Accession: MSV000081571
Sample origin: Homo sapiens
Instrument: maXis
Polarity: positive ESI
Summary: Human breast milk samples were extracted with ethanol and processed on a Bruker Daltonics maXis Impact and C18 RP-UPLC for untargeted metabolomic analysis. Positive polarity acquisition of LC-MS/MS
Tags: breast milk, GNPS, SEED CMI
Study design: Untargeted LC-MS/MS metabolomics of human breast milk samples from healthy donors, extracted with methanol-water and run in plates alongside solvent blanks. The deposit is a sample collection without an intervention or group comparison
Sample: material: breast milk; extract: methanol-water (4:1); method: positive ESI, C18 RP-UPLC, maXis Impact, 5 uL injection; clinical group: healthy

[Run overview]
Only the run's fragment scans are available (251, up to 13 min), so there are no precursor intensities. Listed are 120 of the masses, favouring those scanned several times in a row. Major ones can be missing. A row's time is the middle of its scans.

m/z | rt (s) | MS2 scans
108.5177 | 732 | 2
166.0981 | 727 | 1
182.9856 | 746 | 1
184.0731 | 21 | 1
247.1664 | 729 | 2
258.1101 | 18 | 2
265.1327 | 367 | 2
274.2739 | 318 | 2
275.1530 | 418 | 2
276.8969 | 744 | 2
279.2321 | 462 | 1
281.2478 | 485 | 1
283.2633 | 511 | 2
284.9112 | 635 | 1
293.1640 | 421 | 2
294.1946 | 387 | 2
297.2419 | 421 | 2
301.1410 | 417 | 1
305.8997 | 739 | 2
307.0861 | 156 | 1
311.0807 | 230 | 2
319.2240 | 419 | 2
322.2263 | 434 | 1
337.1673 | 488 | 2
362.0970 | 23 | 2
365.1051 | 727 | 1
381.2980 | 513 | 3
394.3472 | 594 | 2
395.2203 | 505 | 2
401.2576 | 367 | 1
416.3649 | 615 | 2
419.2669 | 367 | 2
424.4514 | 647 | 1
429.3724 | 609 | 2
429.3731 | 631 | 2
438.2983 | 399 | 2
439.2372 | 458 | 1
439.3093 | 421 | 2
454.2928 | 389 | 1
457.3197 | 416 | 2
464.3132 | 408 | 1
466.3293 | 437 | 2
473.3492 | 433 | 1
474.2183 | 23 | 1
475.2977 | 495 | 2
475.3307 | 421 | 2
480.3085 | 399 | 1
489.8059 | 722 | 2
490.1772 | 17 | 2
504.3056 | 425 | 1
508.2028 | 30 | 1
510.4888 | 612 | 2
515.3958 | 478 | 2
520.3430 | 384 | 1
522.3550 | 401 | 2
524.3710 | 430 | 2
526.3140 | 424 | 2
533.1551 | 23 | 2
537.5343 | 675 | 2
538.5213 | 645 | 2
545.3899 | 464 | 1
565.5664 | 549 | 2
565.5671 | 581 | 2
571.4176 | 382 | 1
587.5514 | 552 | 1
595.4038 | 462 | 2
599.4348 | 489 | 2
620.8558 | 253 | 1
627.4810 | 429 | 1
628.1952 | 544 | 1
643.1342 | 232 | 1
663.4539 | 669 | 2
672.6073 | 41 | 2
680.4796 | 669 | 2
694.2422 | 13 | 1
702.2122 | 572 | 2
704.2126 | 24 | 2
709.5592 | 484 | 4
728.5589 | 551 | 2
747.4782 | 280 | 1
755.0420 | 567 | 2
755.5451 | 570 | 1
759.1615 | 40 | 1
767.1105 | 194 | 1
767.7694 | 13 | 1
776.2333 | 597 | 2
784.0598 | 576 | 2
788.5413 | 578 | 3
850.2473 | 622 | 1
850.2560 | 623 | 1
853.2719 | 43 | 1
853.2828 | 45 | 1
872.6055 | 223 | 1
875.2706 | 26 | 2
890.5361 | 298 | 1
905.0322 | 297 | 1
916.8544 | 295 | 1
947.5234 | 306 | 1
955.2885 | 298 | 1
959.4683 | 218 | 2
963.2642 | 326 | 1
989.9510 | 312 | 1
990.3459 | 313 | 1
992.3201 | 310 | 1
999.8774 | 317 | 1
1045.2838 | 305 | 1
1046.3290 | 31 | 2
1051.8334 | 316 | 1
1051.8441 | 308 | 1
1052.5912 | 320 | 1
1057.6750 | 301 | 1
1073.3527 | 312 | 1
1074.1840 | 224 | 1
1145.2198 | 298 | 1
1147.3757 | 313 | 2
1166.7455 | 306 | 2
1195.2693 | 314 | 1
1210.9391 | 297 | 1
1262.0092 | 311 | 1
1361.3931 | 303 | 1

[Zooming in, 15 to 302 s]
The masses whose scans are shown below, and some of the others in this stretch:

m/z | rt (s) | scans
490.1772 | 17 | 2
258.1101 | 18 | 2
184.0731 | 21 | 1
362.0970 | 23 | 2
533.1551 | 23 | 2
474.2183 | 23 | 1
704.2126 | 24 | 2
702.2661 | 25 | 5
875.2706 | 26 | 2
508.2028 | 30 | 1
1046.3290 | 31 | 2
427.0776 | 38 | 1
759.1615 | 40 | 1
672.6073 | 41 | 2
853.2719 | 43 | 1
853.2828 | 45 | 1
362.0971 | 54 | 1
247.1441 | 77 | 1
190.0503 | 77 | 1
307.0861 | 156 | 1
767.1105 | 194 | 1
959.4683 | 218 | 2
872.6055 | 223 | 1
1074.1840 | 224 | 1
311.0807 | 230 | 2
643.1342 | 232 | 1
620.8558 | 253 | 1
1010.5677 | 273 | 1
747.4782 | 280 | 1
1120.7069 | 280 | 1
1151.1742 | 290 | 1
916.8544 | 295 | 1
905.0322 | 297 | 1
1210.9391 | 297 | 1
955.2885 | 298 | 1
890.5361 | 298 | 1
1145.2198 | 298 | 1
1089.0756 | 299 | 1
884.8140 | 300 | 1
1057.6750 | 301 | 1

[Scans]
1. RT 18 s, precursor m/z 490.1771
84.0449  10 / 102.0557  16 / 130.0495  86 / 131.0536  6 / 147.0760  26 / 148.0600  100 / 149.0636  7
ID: Likely magnesium adduct ion: MgC17H30N4O11+.

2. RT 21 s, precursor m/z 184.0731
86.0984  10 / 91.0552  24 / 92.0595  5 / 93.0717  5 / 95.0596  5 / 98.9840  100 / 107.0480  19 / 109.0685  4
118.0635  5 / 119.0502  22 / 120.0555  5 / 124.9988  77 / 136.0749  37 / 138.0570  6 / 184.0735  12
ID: The ion is C5H15NO4P+. A better scan would help confirm this.
Assigned peaks: 98.9840 H4O4P+ (loss of C5H11N) | 124.9988 C2H6O4P+ (loss of C3H9N) | 184.0735 precursor

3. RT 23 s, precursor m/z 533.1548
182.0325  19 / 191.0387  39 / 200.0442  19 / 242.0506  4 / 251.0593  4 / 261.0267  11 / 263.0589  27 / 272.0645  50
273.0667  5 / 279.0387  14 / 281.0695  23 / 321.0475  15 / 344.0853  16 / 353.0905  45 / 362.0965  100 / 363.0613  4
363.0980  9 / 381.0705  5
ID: Neutral losses: C6H12O6 to 353.0905. Tentative formulas, best first: C20H29N4O11S+, score 0.09.

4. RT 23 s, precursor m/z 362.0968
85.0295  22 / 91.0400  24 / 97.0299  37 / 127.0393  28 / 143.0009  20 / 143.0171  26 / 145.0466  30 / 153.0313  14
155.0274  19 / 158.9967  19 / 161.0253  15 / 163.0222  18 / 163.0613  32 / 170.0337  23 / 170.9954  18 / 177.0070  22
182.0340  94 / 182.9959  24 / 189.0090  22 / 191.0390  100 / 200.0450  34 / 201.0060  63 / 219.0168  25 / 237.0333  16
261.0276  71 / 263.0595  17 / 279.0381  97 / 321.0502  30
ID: Neutral losses: C6H10O5 to 200.0450, C6H12O6 to 182.0340. Small ions: 127.0393 C6H7O3+.

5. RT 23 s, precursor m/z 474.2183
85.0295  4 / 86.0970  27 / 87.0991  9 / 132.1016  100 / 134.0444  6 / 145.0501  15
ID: Ion formula probably C18H36NO13+. This ion alone may not settle the call.
Assigned peaks: 86.0970 C5H12N+ | 132.1016 C6H14NO2+ | 134.0444 C4H8NO4+ | 145.0501 C6H9O4+

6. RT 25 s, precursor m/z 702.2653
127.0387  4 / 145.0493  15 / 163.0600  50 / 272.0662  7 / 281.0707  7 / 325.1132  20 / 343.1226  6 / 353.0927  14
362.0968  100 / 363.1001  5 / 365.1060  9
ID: No confident match or formula.

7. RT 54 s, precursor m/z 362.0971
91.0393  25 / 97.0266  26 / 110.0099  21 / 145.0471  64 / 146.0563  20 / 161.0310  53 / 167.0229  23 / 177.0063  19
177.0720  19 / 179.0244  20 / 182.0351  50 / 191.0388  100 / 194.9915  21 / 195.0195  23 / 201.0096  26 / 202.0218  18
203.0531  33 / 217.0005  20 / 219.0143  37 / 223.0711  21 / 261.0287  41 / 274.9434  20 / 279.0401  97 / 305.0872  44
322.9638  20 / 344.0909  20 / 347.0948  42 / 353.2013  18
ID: Neutral losses: C6H12O6 to 182.0351. Small ions: 91.0393 C3H7O3+.

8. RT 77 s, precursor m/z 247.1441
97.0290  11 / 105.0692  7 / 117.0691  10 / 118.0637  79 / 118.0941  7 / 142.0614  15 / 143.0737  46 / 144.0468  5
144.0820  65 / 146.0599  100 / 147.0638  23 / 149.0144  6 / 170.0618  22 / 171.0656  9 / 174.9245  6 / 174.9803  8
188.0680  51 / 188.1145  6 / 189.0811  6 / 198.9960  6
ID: Ion formula probably C14H19N2O2+. A better scan would help confirm this.

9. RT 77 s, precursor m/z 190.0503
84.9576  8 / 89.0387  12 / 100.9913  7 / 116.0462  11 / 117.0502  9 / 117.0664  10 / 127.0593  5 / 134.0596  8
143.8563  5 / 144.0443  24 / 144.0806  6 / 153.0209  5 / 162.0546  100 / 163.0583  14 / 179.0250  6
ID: [M+H]+ of C10H7NO3, probably Kynurenic acid, O=C(O)c1cc(=O)c2ccccc2[nH]1. Class: Quinolines and derivatives.
Assigned peaks: 89.0387 C7H5+ | 134.0596 C8H8NO+ (loss of C2O2) | 144.0443 C9H6NO+ (loss of CH2O2) | 162.0546 C9H8NO2+ (loss of CO)
Structure candidates for C10H7NO3 [M+H]+, most likely first: Kynurenic acid, O=C(O)c1cc(=O)c2ccccc2[nH]1 76% | 8-hydroxy-2-quinolinecarboxylic acid, O=C(O)c1ccc2cccc(O)c2n1 5% | something else 19%

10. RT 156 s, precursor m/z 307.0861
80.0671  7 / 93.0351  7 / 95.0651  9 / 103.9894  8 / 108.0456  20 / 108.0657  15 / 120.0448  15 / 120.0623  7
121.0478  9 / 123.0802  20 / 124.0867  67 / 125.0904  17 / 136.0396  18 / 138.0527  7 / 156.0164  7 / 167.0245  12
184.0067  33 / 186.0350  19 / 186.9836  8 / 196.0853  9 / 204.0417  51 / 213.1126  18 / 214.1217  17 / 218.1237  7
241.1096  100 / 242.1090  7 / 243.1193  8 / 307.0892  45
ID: Tentatively Cc1cc(C)nc(NS(=O)(=O)c2ccc(NC=O)cc2)n1 (C13H14N4O3S, [M+H]+). Class: Benzene and substituted derivatives.
Assigned peaks: 108.0657 C3H10NO3+ | 120.0448 C7H6NO+ | 123.0802 C8H11O+ | 124.0867 C6H10N3+ | 136.0396 C7H6NO2+ | 184.0067 C7H6NO3S+ | 186.0350 C8H10O3S+• | 213.1126 C12H13N4+ (loss of CH2O3S) | 214.1217 C12H14N4+• | 241.1096 C13H13N4O+ (loss of H2O2S) | 307.0892 precursor
Structure candidates for C13H14N4O3S [M+H]+, most likely first: Cc1cc(C)nc(NS(=O)(=O)c2ccc(NC=O)cc2)n1 68% | something else 32%

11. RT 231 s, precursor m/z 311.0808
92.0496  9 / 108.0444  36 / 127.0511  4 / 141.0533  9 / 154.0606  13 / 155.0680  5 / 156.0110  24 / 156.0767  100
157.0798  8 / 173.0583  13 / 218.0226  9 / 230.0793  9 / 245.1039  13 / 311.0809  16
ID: [M+H]+ of C12H14N4O4S, probably Sulfadimethoxine, COc1cc(NS(=O)(=O)c2ccc(N)cc2)nc(OC)n1. Class: Benzene and substituted derivatives.
Assigned peaks: 92.0496 C6H6N+ (piece *c1ccc(N)cc1) | 108.0444 C6H6NO+ | 127.0511 C5H7N2O2+ | 154.0606 C6H8N3O2+ (piece *Nc1cc(OC)nc(OC)n1) | 156.0110 C6H6NO2S+ (piece *S(=O)(=O)c1ccc(N)cc1) | 156.0767 C6H10N3O2+ (piece *Nc1cc(OC)nc(OC)n1) | 173.0583 C9H7N3O+• | 218.0226 C6H8N3O4S+ (piece *S(=O)(=O)Nc1cc(OC)nc(OC)n1) | 245.1039 C12H13N4O2+ (loss of H2O2S) | 311.0809 precursor
Structure candidates for C12H14N4O4S [M+H]+, most likely first: Sulfadimethoxine, COc1cc(NS(=O)(=O)c2ccc(N)cc2)nc(OC)n1 78% | sulphamoprine, COc1cc(OC)nc(NS(=O)(=O)c2ccc(N)cc2)n1 9% | Sulfadoxine, COc1ncnc(NS(=O)(=O)c2ccc(N)cc2)c1OC 5% | something else 8%

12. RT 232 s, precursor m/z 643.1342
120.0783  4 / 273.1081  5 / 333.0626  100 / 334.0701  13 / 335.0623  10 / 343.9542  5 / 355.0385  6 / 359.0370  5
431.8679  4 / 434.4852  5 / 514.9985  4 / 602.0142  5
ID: Appears at about the same time as scan 11, and together they fit one molecule, C12H14N4O4S, as [M+H]+ there and [2M+Na]+ here. That would make the ion C24H28N8NaO8S2+.
Assigned peaks: 120.0783 C6H11NNa+

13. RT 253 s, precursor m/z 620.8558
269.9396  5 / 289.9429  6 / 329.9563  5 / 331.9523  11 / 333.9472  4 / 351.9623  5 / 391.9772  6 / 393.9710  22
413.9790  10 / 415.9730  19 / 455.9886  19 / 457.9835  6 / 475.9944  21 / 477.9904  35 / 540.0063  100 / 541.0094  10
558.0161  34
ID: Likely inorganic or metal-containing ion.

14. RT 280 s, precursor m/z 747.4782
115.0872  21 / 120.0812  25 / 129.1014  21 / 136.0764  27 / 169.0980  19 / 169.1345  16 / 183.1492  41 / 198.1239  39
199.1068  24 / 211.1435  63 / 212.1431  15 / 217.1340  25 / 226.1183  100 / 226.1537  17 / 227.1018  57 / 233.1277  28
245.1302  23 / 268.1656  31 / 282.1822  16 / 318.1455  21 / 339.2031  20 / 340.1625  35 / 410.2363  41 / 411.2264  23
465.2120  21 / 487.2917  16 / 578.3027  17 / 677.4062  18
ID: Small ions: 136.0764 C8H10NO+, 120.0812 C8H10N+, 115.0872 C5H11N2O+.

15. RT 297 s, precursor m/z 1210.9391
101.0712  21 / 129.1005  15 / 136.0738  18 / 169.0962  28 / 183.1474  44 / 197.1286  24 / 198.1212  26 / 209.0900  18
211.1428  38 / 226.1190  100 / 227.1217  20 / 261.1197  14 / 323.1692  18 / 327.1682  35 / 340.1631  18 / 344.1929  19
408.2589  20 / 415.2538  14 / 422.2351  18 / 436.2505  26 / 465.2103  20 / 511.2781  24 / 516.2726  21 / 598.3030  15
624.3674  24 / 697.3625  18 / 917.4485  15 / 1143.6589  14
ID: Small ions: 101.0712 C4H9N2O+.

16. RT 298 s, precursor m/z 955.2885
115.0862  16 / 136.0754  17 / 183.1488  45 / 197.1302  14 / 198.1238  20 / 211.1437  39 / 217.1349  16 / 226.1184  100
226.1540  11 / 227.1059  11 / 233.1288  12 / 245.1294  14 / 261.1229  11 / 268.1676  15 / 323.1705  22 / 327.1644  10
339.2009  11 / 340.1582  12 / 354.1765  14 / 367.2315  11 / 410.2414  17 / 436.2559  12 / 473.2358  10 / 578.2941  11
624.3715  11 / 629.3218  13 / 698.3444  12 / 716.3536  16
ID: Small ions: 115.0862 C5H11N2O+.

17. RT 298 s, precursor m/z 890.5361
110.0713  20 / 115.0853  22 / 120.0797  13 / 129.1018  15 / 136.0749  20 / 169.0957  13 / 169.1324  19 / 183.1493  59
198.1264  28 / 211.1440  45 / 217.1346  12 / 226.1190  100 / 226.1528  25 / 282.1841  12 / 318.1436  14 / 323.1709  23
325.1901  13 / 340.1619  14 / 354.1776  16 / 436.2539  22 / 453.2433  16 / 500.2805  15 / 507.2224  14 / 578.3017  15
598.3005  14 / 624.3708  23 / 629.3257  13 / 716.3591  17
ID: Small ions: 110.0713 C5H8N3+.

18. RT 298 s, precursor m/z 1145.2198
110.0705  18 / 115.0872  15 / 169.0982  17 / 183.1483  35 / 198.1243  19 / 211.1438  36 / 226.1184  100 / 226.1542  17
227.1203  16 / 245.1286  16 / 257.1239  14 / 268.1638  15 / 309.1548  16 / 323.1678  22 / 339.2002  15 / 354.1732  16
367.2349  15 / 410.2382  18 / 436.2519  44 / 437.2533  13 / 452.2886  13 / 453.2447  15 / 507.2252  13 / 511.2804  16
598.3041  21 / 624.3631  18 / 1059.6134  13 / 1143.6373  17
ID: Small ions: 115.0872 C5H11N2O+, 110.0705 C5H8N3+.

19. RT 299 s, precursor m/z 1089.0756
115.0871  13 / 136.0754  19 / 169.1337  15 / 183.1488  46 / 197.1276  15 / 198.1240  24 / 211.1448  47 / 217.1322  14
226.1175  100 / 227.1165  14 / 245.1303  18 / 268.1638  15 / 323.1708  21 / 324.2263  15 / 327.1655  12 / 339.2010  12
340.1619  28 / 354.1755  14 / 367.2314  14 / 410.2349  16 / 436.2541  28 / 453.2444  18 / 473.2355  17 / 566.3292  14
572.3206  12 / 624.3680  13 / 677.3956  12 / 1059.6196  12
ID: Small ions: 169.1337 C9H17N2O+, 115.0871 C5H11N2O+.

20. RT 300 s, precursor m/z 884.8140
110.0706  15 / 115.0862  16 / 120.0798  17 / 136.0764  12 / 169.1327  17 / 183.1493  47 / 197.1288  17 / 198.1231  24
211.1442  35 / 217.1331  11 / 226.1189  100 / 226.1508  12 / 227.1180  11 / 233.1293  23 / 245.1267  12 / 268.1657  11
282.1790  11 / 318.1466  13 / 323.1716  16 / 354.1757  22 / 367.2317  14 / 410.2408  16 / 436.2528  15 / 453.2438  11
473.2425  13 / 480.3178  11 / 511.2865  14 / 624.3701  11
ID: Small ions: 136.0764 C8H10NO+, 115.0862 C5H11N2O+, 110.0706 C5H8N3+.

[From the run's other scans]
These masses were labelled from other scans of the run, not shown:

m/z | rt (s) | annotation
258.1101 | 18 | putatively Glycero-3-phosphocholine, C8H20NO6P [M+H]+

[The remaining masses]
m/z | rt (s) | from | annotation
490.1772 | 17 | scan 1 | probably a magnesium adduct ion
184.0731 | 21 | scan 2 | probably C5H15NO4P+
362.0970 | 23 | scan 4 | unknown
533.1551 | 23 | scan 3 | unknown
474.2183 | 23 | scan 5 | tentatively C18H36NO13+
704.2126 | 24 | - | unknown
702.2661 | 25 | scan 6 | unknown
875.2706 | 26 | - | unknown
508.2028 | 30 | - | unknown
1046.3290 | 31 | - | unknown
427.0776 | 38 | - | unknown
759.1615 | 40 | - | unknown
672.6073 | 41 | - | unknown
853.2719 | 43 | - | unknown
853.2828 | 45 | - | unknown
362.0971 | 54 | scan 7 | unknown
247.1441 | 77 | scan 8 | tentatively C14H19N2O2+
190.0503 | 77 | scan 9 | likely Kynurenic acid, C10H7NO3 [M+H]+
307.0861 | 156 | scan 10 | tentatively Cc1cc(C)nc(NS(=O)(=O)c2ccc(NC=O)cc2)n1, C13H14N4O3S [M+H]+
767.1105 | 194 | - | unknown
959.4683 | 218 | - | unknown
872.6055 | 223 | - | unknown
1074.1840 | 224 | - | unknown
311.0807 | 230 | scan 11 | likely Sulfadimethoxine, C12H14N4O4S [M+H]+, often an added standard
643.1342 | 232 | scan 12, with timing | probably [2M+Na]+ of the molecule that gives 311.0807 (likely Sulfadimethoxine), often an added standard
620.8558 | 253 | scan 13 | probably an inorganic or metal-containing ion
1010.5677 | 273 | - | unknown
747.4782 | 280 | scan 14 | unknown
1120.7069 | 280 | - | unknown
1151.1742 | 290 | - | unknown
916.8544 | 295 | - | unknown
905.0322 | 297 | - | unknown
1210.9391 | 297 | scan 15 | unknown
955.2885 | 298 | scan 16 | unknown
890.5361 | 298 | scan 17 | unknown
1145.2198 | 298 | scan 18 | unknown
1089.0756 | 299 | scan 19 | unknown
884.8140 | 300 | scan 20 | unknown
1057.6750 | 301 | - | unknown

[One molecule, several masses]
- At 230 s, 2 masses probably come from one molecule, likely Sulfadimethoxine (C12H14N4O4S), often an added standard: 311.0807 [M+H]+ and 643.1342 [2M+Na]+.